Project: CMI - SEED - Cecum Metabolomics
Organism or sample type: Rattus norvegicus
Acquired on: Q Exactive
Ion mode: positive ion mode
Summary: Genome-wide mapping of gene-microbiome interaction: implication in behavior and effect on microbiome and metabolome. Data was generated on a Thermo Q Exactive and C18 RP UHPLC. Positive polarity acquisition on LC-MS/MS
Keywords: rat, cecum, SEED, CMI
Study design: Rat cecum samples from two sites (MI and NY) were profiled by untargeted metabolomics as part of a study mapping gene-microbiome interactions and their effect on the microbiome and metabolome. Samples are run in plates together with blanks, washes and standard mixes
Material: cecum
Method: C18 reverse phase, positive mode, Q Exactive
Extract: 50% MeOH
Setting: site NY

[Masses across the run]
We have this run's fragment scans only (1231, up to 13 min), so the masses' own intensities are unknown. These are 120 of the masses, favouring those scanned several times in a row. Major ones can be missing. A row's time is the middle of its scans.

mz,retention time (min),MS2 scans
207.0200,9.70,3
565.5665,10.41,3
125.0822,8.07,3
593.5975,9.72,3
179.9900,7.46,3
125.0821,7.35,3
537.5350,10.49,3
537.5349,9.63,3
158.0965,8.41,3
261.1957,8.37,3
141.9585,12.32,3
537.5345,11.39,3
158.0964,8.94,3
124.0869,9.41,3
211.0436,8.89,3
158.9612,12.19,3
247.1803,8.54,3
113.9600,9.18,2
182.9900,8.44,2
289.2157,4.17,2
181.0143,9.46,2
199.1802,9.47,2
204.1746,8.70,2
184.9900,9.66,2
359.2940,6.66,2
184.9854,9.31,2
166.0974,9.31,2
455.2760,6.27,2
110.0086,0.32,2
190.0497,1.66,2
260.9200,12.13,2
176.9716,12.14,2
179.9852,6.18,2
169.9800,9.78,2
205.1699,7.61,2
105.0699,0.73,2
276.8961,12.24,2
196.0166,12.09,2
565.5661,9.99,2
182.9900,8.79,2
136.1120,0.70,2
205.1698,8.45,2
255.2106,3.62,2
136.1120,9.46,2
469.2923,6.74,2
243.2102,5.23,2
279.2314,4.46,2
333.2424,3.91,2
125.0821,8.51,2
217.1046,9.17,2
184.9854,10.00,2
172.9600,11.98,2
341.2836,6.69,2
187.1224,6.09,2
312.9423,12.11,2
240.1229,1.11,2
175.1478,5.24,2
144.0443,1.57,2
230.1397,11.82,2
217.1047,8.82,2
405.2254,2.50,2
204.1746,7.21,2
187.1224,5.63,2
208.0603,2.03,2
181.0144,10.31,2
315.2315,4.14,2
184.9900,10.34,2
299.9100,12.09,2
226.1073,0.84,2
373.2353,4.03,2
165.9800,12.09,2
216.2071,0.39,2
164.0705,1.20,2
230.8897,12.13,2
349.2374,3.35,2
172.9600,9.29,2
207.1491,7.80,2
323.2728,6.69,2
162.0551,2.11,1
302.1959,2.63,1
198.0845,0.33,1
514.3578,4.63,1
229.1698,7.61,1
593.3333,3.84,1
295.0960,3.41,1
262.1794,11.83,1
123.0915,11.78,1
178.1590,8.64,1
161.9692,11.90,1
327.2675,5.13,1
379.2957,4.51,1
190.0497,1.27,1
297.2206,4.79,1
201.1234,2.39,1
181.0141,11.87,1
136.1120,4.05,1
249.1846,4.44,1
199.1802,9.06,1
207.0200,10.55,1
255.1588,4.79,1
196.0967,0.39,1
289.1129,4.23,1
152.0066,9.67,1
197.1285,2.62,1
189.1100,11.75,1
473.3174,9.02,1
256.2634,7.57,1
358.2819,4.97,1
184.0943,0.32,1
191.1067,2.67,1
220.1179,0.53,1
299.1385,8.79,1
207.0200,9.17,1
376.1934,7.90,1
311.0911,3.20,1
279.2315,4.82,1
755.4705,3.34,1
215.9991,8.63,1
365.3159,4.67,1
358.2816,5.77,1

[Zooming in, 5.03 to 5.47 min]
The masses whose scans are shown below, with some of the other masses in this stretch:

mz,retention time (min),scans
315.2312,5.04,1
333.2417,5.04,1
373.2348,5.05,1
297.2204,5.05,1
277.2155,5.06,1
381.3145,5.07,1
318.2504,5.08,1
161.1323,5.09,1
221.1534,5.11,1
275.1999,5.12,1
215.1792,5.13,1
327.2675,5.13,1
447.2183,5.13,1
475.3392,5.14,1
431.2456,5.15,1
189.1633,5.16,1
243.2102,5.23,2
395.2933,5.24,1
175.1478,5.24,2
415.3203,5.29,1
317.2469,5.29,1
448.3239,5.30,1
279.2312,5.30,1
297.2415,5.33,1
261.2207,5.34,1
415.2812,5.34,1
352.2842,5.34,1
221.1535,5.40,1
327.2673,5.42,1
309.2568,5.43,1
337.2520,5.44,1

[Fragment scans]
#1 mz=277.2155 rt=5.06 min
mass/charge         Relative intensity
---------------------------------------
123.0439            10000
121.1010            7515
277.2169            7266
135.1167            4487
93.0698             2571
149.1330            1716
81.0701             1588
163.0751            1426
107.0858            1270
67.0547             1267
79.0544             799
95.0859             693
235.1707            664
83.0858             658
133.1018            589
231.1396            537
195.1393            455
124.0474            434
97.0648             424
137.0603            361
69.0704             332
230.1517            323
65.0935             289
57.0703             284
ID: Composition C18H29O2+; not identified further. Likely class: Fatty Acyls.
Peak assignments: 67.0547: C5H7+ | 79.0544: C6H7+ | 81.0701: C6H9+ | 83.0858: C6H11+ | 93.0698: C7H9+ | 95.0859: C7H11+ | 97.0648: C6H9O+ | 107.0858: C8H11+ | 121.1010: C9H13+ | 123.0439: C7H7O2+ | 133.1018: C10H13+ | 135.1167: C10H15+ | 149.1330: C11H17+ | 163.0751: C10H11O2+ | 277.2169: C18H29O2+ (precursor)

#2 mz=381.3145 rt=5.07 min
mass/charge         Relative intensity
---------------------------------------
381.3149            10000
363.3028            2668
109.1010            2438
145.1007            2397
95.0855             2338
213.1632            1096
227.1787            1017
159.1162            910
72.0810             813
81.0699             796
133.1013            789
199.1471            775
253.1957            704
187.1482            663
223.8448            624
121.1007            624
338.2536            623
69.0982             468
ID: Composition C27H41O+; not identified further. Likely class: Steroids and steroid derivatives.
Candidates, with the chance of each: Secalciferol, C=C1CCC(O)CC1=CC=C1CCCC2(C)C1CCC2C(C)CCC(O)C(C)(C)O as [M+H-2H2O]+ (8%) | C=C(C)CC=CC(C)C1CCC2C3=CC=C4CC(O)CCC4(C)C3CCC21C as [M+H]+ (5%) | CC(C=CC1CC1C)C1CCC2C3=CC=C4CC(O)CCC4(C)C3CCC21C as [M+H]+ (4%) | not listed (83%)
Peak assignments: 81.0699: C6H9+ | 95.0855: C7H11+ | 109.1010: C8H13+ | 121.1007: C9H13+ | 133.1013: C10H13+ | 145.1007: C11H13+ | 159.1162: C12H15+ | 187.1482: C14H19+ | 199.1471: C15H19+ | 213.1632: C16H21+ | 227.1787: C17H23+ | 253.1957: C19H25+ | 363.3028: C27H39+ (loss of H2O) | 381.3149: C27H41O+ (precursor)

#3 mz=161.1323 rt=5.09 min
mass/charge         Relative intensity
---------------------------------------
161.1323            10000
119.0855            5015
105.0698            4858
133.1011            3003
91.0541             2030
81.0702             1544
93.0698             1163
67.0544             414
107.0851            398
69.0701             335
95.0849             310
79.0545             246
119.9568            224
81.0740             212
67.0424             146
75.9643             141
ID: Composition C12H17+; not identified further.
Peak assignments: 67.0544: C5H7+ (loss of C7H10) | 69.0701: C5H9+ (loss of C7H8) | 79.0545: C6H7+ (loss of C6H10) | 81.0702: C6H9+ (loss of C6H8) | 91.0541: C7H7+ (loss of C5H10) | 93.0698: C7H9+ (loss of C5H8) | 95.0849: C7H11+ (loss of C5H6) | 105.0698: C8H9+ (loss of C4H8) | 107.0851: C8H11+ (loss of C4H6) | 119.0855: C9H11+ (loss of C3H6) | 133.1011: C10H13+ (loss of C2H4) | 161.1323: C12H17+ (precursor)

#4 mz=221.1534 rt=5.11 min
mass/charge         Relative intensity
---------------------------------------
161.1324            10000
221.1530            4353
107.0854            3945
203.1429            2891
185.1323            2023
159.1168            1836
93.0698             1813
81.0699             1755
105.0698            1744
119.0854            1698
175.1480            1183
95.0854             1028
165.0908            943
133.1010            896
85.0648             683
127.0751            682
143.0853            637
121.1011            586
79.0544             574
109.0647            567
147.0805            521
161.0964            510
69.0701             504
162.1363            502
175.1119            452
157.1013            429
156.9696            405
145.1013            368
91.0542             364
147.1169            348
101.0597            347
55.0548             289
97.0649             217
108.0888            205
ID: Composition C14H21O2+; not identified further.
Peak assignments: 69.0701: C5H9+ | 79.0544: C6H7+ | 81.0699: C6H9+ | 85.0648: C5H9O+ | 93.0698: C7H9+ | 95.0854: C7H11+ | 105.0698: C8H9+ | 107.0854: C8H11+ | 109.0647: C7H9O+ | 119.0854: C9H11+ | 121.1011: C9H13+ | 127.0751: C7H11O2+ (loss of C7H10) | 133.1010: C10H13+ (loss of C4H8O2) | 143.0853: C11H11+ | 147.0805: C10H11O+ (loss of C4H10O) | 157.1013: C12H13+ | 159.1168: C12H15+ (loss of C2H6O2) | 161.0964: C11H13O+ (loss of C3H8O) | 161.1324: C12H17+ (loss of C2H4O2) | 165.0908: C10H13O2+ (loss of C4H8) | 175.1119: C12H15O+ (loss of C2H6O) | 175.1480: C13H19+ (loss of CH2O2) | 185.1323: C14H17+ (loss of 2 H2O) | 203.1429: C14H19O+ (loss of H2O) | 221.1530: C14H21O2+ (precursor)

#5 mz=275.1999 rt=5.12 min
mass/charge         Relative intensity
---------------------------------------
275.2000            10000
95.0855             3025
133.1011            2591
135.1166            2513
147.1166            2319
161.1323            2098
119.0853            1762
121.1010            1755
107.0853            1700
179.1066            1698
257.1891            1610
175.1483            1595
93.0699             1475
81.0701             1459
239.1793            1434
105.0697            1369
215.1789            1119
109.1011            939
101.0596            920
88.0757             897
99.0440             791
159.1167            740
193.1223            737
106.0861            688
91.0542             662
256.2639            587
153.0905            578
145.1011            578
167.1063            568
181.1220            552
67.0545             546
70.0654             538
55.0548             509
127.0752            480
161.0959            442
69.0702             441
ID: Level 4: C18H27O2+.
Peak assignments: 55.0548: C4H7+ | 67.0545: C5H7+ | 69.0702: C5H9+ | 81.0701: C6H9+ | 91.0542: C7H7+ | 93.0699: C7H9+ | 95.0855: C7H11+ | 99.0440: C5H7O2+ | 101.0596: C5H9O2+ | 105.0697: C8H9+ | 107.0853: C8H11+ | 109.1011: C8H13+ | 119.0853: C9H11+ | 121.1010: C9H13+ | 127.0752: C7H11O2+ | 133.1011: C10H13+ | 135.1166: C10H15+ | 145.1011: C11H13+ | 147.1166: C11H15+ | 153.0905: C9H13O2+ | 159.1167: C12H15+ | 161.0959: C11H13O+ | 161.1323: C12H17+ | 167.1063: C10H15O2+ | 175.1483: C13H19+ | 179.1066: C11H15O2+ (loss of C7H12) | 181.1220: C11H17O2+ (loss of C7H10) | 193.1223: C12H17O2+ (loss of C6H10) | 215.1789: C16H23+ (loss of C2H4O2) | 239.1793: C18H23+ (loss of 2 H2O) | 257.1891: C18H25O+ (loss of H2O) | 275.2000: C18H27O2+ (precursor)

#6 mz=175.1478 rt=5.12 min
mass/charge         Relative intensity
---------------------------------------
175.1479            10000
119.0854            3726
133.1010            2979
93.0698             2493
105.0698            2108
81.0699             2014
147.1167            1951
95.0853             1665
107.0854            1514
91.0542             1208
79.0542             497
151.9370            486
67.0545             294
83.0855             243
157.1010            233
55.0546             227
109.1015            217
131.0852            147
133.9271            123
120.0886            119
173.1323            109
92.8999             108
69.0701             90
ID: Composition C13H19+; not identified further.
Peak assignments: 55.0546: C4H7+ | 67.0545: C5H7+ | 79.0542: C6H7+ (loss of C7H12) | 81.0699: C6H9+ (loss of C7H10) | 83.0855: C6H11+ (loss of C7H8) | 91.0542: C7H7+ (loss of C6H12) | 93.0698: C7H9+ (loss of C6H10) | 95.0853: C7H11+ (loss of C6H8) | 105.0698: C8H9+ (loss of C5H10) | 107.0854: C8H11+ (loss of C5H8) | 109.1015: C8H13+ (loss of C5H6) | 119.0854: C9H11+ (loss of C4H8) | 133.1010: C10H13+ (loss of C3H6) | 147.1167: C11H15+ (loss of C2H4) | 175.1479: C13H19+ (precursor)

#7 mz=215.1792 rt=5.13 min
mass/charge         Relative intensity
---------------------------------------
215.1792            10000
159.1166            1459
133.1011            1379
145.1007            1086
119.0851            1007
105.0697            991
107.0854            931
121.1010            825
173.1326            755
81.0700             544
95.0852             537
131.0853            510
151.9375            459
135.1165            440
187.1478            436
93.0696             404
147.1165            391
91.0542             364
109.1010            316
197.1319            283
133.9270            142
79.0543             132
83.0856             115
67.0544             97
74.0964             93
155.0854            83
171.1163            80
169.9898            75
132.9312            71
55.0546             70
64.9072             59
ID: Composition C16H23+; not identified further.
Peak assignments: 55.0546: C4H7+ | 67.0544: C5H7+ | 79.0543: C6H7+ | 81.0700: C6H9+ | 83.0856: C6H11+ | 91.0542: C7H7+ | 93.0696: C7H9+ | 95.0852: C7H11+ | 105.0697: C8H9+ | 107.0854: C8H11+ | 109.1010: C8H13+ | 119.0851: C9H11+ (loss of C7H12) | 121.1010: C9H13+ (loss of C7H10) | 131.0853: C10H11+ (loss of C6H12) | 133.1011: C10H13+ (loss of C6H10) | 135.1165: C10H15+ (loss of C6H8) | 145.1007: C11H13+ (loss of C5H10) | 147.1165: C11H15+ (loss of C5H8) | 159.1166: C12H15+ (loss of C4H8) | 171.1163: C13H15+ (loss of C3H8) | 173.1326: C13H17+ (loss of C3H6) | 187.1478: C14H19+ (loss of C2H4) | 215.1792: C16H23+ (precursor)

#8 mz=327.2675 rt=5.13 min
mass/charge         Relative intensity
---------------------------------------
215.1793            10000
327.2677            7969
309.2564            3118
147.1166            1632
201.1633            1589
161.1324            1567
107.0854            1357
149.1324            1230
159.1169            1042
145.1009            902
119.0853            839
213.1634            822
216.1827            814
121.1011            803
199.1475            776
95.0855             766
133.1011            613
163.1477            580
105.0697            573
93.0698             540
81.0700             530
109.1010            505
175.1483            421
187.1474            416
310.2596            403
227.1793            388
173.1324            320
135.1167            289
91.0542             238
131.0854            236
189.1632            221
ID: Composition C23H35O+; not identified further. Likely class: Steroids and steroid derivatives.
Peak assignments: 81.0700: C6H9+ | 93.0698: C7H9+ | 95.0855: C7H11+ | 105.0697: C8H9+ | 107.0854: C8H11+ | 109.1010: C8H13+ | 119.0853: C9H11+ | 121.1011: C9H13+ | 133.1011: C10H13+ | 145.1009: C11H13+ | 147.1166: C11H15+ | 149.1324: C11H17+ | 159.1169: C12H15+ | 161.1324: C12H17+ | 163.1477: C12H19+ | 175.1483: C13H19+ | 187.1474: C14H19+ | 199.1475: C15H19+ | 201.1633: C15H21+ | 213.1634: C16H21+ | 215.1793: C16H23+ | 309.2564: C23H33+ (loss of H2O) | 327.2677: C23H35O+ (precursor)

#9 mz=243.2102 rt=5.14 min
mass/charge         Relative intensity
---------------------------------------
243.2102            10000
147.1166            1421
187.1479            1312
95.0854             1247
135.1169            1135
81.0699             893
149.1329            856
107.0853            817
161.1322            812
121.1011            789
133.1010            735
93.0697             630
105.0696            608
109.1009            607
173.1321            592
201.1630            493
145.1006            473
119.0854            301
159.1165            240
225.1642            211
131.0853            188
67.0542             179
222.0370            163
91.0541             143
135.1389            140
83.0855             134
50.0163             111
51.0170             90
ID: Composition C18H27+; not identified further.
Peak assignments: 67.0542: C5H7+ | 81.0699: C6H9+ | 83.0855: C6H11+ | 91.0541: C7H7+ | 93.0697: C7H9+ | 95.0854: C7H11+ | 105.0696: C8H9+ | 107.0853: C8H11+ | 109.1009: C8H13+ | 119.0854: C9H11+ | 121.1011: C9H13+ | 131.0853: C10H11+ | 133.1010: C10H13+ | 135.1169: C10H15+ | 145.1006: C11H13+ (loss of C7H14) | 147.1166: C11H15+ (loss of C7H12) | 149.1329: C11H17+ (loss of C7H10) | 159.1165: C12H15+ (loss of C6H12) | 161.1322: C12H17+ (loss of C6H10) | 173.1321: C13H17+ (loss of C5H10) | 187.1479: C14H19+ (loss of C4H8) | 201.1630: C15H21+ (loss of C3H6) | 243.2102: C18H27+ (precursor)

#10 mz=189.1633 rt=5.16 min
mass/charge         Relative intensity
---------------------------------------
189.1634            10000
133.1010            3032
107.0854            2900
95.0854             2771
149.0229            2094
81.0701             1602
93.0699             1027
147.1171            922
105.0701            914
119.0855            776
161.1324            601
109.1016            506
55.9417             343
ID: Composition C14H21+; not identified further.
Peak assignments: 81.0701: C6H9+ | 93.0699: C7H9+ (loss of C7H12) | 95.0854: C7H11+ (loss of C7H10) | 105.0701: C8H9+ (loss of C6H12) | 107.0854: C8H11+ (loss of C6H10) | 109.1016: C8H13+ (loss of C6H8) | 119.0855: C9H11+ (loss of C5H10) | 133.1010: C10H13+ (loss of C4H8) | 147.1171: C11H15+ (loss of C3H6) | 161.1324: C12H17+ (loss of C2H4) | 189.1634: C14H21+ (precursor)

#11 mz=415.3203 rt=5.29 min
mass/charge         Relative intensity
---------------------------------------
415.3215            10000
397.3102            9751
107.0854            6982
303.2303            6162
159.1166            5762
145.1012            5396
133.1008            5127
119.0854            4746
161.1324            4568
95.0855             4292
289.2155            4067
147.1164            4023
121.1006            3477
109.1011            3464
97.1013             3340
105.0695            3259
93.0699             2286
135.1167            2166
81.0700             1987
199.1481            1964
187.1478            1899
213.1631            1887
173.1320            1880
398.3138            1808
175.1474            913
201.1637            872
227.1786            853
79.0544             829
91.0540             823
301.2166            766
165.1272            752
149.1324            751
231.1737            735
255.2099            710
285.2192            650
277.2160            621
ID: Composition C27H43O3+; not identified further. Likely class: Steroids and steroid derivatives.
Peak assignments: 79.0544: C6H7+ | 81.0700: C6H9+ | 91.0540: C7H7+ | 93.0699: C7H9+ | 95.0855: C7H11+ | 97.1013: C7H13+ | 105.0695: C8H9+ | 107.0854: C8H11+ | 109.1011: C8H13+ | 119.0854: C9H11+ | 121.1006: C9H13+ | 133.1008: C10H13+ | 135.1167: C10H15+ | 145.1012: C11H13+ | 147.1164: C11H15+ | 149.1324: C11H17+ | 159.1166: C12H15+ | 161.1324: C12H17+ | 165.1272: C11H17O+ | 173.1320: C13H17+ | 175.1474: C13H19+ | 187.1478: C14H19+ | 199.1481: C15H19+ | 201.1637: C15H21+ | 213.1631: C16H21+ | 227.1786: C17H23+ | 231.1737: C16H23O+ | 255.2099: C19H27+ | 277.2160: C18H29O2+ | 289.2155: C19H29O2+ | 301.2166: C20H29O2+ | 303.2303: C20H31O2+ | 397.3102: C27H41O2+ (loss of H2O) | 415.3215: C27H43O3+ (precursor)

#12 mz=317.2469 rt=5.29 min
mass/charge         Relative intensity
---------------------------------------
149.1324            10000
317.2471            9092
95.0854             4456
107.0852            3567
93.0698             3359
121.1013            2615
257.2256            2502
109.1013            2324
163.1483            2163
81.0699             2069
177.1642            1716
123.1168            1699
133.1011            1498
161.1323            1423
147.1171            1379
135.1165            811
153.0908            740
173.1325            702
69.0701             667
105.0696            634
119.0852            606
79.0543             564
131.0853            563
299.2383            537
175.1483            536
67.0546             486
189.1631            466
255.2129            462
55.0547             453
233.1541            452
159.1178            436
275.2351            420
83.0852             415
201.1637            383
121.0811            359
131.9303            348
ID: Composition C21H33O2+; not identified further.
Peak assignments: 55.0547: C4H7+ | 67.0546: C5H7+ | 69.0701: C5H9+ | 79.0543: C6H7+ | 81.0699: C6H9+ | 83.0852: C6H11+ | 93.0698: C7H9+ | 95.0854: C7H11+ | 105.0696: C8H9+ | 107.0852: C8H11+ | 109.1013: C8H13+ | 119.0852: C9H11+ | 121.1013: C9H13+ | 123.1168: C9H15+ | 131.0853: C10H11+ | 133.1011: C10H13+ | 135.1165: C10H15+ | 147.1171: C11H15+ | 149.1324: C11H17+ | 153.0908: C9H13O2+ | 161.1323: C12H17+ | 163.1483: C12H19+ | 173.1325: C13H17+ | 175.1483: C13H19+ | 177.1642: C13H21+ | 189.1631: C14H21+ | 233.1541: C15H21O2+ (loss of C6H12) | 257.2256: C19H29+ (loss of C2H4O2) | 317.2471: C21H33O2+ (precursor)

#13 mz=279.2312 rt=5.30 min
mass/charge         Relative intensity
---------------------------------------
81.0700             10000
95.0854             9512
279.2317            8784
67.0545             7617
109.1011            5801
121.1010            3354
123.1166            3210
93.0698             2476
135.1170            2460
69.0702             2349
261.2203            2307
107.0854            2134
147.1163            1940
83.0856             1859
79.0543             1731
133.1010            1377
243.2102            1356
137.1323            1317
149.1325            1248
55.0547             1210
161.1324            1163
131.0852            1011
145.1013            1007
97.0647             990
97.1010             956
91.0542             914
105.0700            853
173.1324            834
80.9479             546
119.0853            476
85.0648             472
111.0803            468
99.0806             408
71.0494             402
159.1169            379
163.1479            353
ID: Composition C18H31O2+; not identified further. Likely class: Fatty Acyls.
Peak assignments: 55.0547: C4H7+ | 67.0545: C5H7+ | 69.0702: C5H9+ | 71.0494: C4H7O+ | 79.0543: C6H7+ | 81.0700: C6H9+ | 83.0856: C6H11+ | 85.0648: C5H9O+ | 91.0542: C7H7+ | 93.0698: C7H9+ | 95.0854: C7H11+ | 97.0647: C6H9O+ | 97.1010: C7H13+ | 99.0806: C6H11O+ | 105.0700: C8H9+ | 107.0854: C8H11+ | 109.1011: C8H13+ | 111.0803: C7H11O+ | 119.0853: C9H11+ | 121.1010: C9H13+ | 123.1166: C9H15+ | 131.0852: C10H11+ | 133.1010: C10H13+ | 135.1170: C10H15+ | 137.1323: C10H17+ | 145.1013: C11H13+ | 147.1163: C11H15+ | 149.1325: C11H17+ | 161.1324: C12H17+ | 243.2102: C18H27+ (loss of 2 H2O) | 261.2203: C18H29O+ (loss of H2O) | 279.2317: C18H31O2+ (precursor)

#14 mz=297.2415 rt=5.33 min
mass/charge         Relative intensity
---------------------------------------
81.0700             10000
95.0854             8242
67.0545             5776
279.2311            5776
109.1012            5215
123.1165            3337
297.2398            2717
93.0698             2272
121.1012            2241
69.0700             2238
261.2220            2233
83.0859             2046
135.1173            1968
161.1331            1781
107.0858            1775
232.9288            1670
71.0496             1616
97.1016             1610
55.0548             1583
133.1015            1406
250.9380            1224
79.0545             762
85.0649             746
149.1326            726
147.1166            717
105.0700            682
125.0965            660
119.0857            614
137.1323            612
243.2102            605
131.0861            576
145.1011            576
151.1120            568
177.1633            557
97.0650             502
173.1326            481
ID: A weak lead: FA 18:1;O2, C18H34O4, [M+H-H2O]+.
Peak assignments: 55.0548: C4H7+ | 67.0545: C5H7+ | 69.0700: C5H9+ | 71.0496: C4H7O+ | 79.0545: C6H7+ | 81.0700: C6H9+ | 83.0859: C6H11+ | 85.0649: C5H9O+ | 93.0698: C7H9+ | 95.0854: C7H11+ | 97.0650: C6H9O+ | 97.1016: C7H13+ | 105.0700: C8H9+ | 107.0858: C8H11+ | 109.1012: C8H13+ | 119.0857: C9H11+ | 121.1012: C9H13+ | 123.1165: C9H15+ | 125.0965: C8H13O+ | 131.0861: C10H11+ | 133.1015: C10H13+ | 135.1173: C10H15+ | 137.1323: C10H17+ | 145.1011: C11H13+ | 147.1166: C11H15+ | 149.1326: C11H17+ | 151.1120: C10H15O+ | 161.1331: C12H17+ | 177.1633: C13H21+ | 243.2102: C18H27+ (loss of 3 H2O) | 261.2220: C18H29O+ (loss of 2 H2O) | 279.2311: C18H31O2+ (loss of H2O) | 297.2398: C18H33O3+ (precursor)

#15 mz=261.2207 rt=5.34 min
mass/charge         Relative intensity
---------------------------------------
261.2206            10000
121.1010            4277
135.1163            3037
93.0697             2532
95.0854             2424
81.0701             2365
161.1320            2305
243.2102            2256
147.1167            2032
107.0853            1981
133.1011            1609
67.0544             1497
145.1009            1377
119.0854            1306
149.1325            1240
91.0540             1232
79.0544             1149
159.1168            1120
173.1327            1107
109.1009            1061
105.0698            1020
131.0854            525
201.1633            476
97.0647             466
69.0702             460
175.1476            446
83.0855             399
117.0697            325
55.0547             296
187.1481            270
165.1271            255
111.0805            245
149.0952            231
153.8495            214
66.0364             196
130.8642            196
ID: Composition C18H29O+; not identified further.
Peak assignments: 55.0547: C4H7+ | 67.0544: C5H7+ | 69.0702: C5H9+ | 79.0544: C6H7+ | 81.0701: C6H9+ | 83.0855: C6H11+ | 91.0540: C7H7+ | 93.0697: C7H9+ | 95.0854: C7H11+ | 97.0647: C6H9O+ | 105.0698: C8H9+ | 107.0853: C8H11+ | 109.1009: C8H13+ | 111.0805: C7H11O+ | 117.0697: C9H9+ | 119.0854: C9H11+ | 121.1010: C9H13+ | 131.0854: C10H11+ | 133.1011: C10H13+ | 135.1163: C10H15+ | 145.1009: C11H13+ | 147.1167: C11H15+ | 149.0952: C10H13O+ | 149.1325: C11H17+ | 159.1168: C12H15+ | 161.1320: C12H17+ | 165.1271: C11H17O+ (loss of C7H12) | 173.1327: C13H17+ (loss of C5H12O) | 175.1476: C13H19+ (loss of C5H10O) | 187.1481: C14H19+ (loss of C4H10O) | 201.1633: C15H21+ (loss of C3H8O) | 243.2102: C18H27+ (loss of H2O) | 261.2206: C18H29O+ (precursor)

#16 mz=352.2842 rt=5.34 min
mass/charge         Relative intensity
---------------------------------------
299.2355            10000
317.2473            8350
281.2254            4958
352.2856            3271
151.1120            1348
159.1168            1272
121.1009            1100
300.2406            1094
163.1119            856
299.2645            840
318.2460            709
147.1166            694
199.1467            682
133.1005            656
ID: Composition C21H38NO3+; not identified further. Likely class: Steroids and steroid derivatives.
Candidates for C21H34O3 [M+NH4]+, with the chance of each: CC(=O)C1CCC2C3CC(O)C4CC(O)CCC4(C)C3CCC12C (43%) | 5alpha-pregnan-3alpha,11beta-diol-20-one, CC(=O)C1CCC2C3CCC4CC(O)CCC4(C)C3C(O)CC12C (23%) | 3alpha,12alpha-Dihydroxy-5beta-pregnan-20-one, CC(=O)C1CCC2C3CCC4CC(O)CCC4(C)C3CC(O)C12C (5%) | 3beta,14beta-dihydroxy-5beta-pregnane-20-one, CC(=O)C1CCC2(O)C3CCC4CC(O)CCC4(C)C3CCC12C (3%) | CC(=O)C1CCC2C3C(O)CC4CC(O)CCC4(C)C3CCC12C (3%) | not listed (23%)
Peak assignments: 121.1009: C9H13+ | 133.1005: C10H13+ | 147.1166: C11H15+ | 151.1120: C10H15O+ | 159.1168: C12H15+ | 163.1119: C11H15O+ | 281.2254: C21H29+ | 299.2355: C21H31O+ (loss of 2 H2O + NH3) | 317.2473: C21H33O2+ (loss of H2O + NH3) | 352.2856: C21H38NO3+ (precursor)

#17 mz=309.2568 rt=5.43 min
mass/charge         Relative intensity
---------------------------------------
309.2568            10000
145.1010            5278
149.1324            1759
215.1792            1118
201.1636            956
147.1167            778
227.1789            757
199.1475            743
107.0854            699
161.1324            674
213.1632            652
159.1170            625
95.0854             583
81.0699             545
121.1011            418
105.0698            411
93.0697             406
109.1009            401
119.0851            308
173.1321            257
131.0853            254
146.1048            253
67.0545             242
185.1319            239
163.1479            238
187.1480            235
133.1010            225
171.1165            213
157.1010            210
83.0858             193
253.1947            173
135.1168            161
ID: Composition C23H33+; not identified further. May be an in-source fragment.
Peak assignments: 67.0545: C5H7+ | 81.0699: C6H9+ | 93.0697: C7H9+ | 95.0854: C7H11+ | 105.0698: C8H9+ | 107.0854: C8H11+ | 109.1009: C8H13+ | 119.0851: C9H11+ | 121.1011: C9H13+ | 131.0853: C10H11+ | 133.1010: C10H13+ | 145.1010: C11H13+ | 147.1167: C11H15+ | 149.1324: C11H17+ | 159.1170: C12H15+ | 161.1324: C12H17+ | 163.1479: C12H19+ | 171.1165: C13H15+ | 173.1321: C13H17+ | 185.1319: C14H17+ | 187.1480: C14H19+ | 199.1475: C15H19+ | 201.1636: C15H21+ | 213.1632: C16H21+ (loss of C7H12) | 215.1792: C16H23+ (loss of C7H10) | 227.1789: C17H23+ (loss of C6H10) | 309.2568: C23H33+ (precursor)

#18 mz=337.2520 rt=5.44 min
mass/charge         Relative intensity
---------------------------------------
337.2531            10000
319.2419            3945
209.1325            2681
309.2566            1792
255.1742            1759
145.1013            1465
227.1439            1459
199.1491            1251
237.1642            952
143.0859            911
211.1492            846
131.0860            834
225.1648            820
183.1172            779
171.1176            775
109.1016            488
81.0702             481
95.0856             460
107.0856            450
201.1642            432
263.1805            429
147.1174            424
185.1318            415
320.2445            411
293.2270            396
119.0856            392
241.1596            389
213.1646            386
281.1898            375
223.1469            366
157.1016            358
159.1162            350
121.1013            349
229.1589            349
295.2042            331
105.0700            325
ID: Composition C24H33O+; not identified further.
Peak assignments: 81.0702: C6H9+ | 95.0856: C7H11+ | 105.0700: C8H9+ | 107.0856: C8H11+ | 109.1016: C8H13+ | 119.0856: C9H11+ | 121.1013: C9H13+ | 131.0860: C10H11+ | 143.0859: C11H11+ | 145.1013: C11H13+ | 147.1174: C11H15+ | 157.1016: C12H13+ | 159.1162: C12H15+ | 171.1176: C13H15+ | 183.1172: C14H15+ | 185.1318: C14H17+ | 201.1642: C15H21+ | 209.1325: C16H17+ | 213.1646: C16H21+ | 229.1589: C16H21O+ | 237.1642: C18H21+ | 241.1596: C17H21O+ (loss of C7H12) | 255.1742: C18H23O+ (loss of C6H10) | 281.1898: C20H25O+ (loss of C4H8) | 293.2270: C22H29+ (loss of C2H4O) | 295.2042: C21H27O+ (loss of C3H6) | 309.2566: C23H33+ (loss of CO) | 319.2419: C24H31+ (loss of H2O) | 337.2531: C24H33O+ (precursor)

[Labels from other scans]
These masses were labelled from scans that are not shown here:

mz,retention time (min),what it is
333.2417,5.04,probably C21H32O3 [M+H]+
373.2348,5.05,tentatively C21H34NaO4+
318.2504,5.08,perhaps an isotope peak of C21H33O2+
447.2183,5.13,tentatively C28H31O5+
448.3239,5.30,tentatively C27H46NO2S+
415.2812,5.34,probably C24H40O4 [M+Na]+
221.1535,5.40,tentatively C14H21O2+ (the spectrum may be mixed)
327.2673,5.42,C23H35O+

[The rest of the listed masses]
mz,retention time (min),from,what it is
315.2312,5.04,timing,probably [M+H-H2O]+ of the molecule that gives 333.2417 (C21H32O3)
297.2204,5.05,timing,probably [M+H-2H2O]+ of the molecule that gives 333.2417 (C21H32O3)
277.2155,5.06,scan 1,C18H29O2+
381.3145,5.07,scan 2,C27H41O+
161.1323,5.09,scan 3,C12H17+
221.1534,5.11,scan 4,C14H21O2+
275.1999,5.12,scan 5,C18H27O2+
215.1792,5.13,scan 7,C16H23+
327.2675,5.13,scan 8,C23H35O+
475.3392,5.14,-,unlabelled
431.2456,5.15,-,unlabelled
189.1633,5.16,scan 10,C14H21+
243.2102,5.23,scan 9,C18H27+
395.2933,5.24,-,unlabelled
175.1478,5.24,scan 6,C13H19+
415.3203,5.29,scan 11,C27H43O3+
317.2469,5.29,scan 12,C21H33O2+
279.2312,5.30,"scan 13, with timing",probably [M+H-2H2O]+ of the molecule that gives 297.2415 (tentatively FA 18:1;O2)
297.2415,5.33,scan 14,"tentatively FA 18:1;O2, C18H34O4 [M+H-H2O]+"
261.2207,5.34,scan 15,C18H29O+
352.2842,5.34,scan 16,C21H38NO3+
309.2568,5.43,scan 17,probably C23H33+
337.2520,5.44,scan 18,C24H33O+

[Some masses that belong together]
- At 5.04 min, 3 masses probably come from one molecule, C21H32O3: 333.2417 [M+H]+, 315.2312 [M+H-H2O]+ and 297.2204 [M+H-2H2O]+.
- At 5.33 min, 2 masses probably come from one molecule, tentatively FA 18:1;O2 (C18H34O4): 297.2415 [M+H-H2O]+ and 279.2312 [M+H-2H2O]+.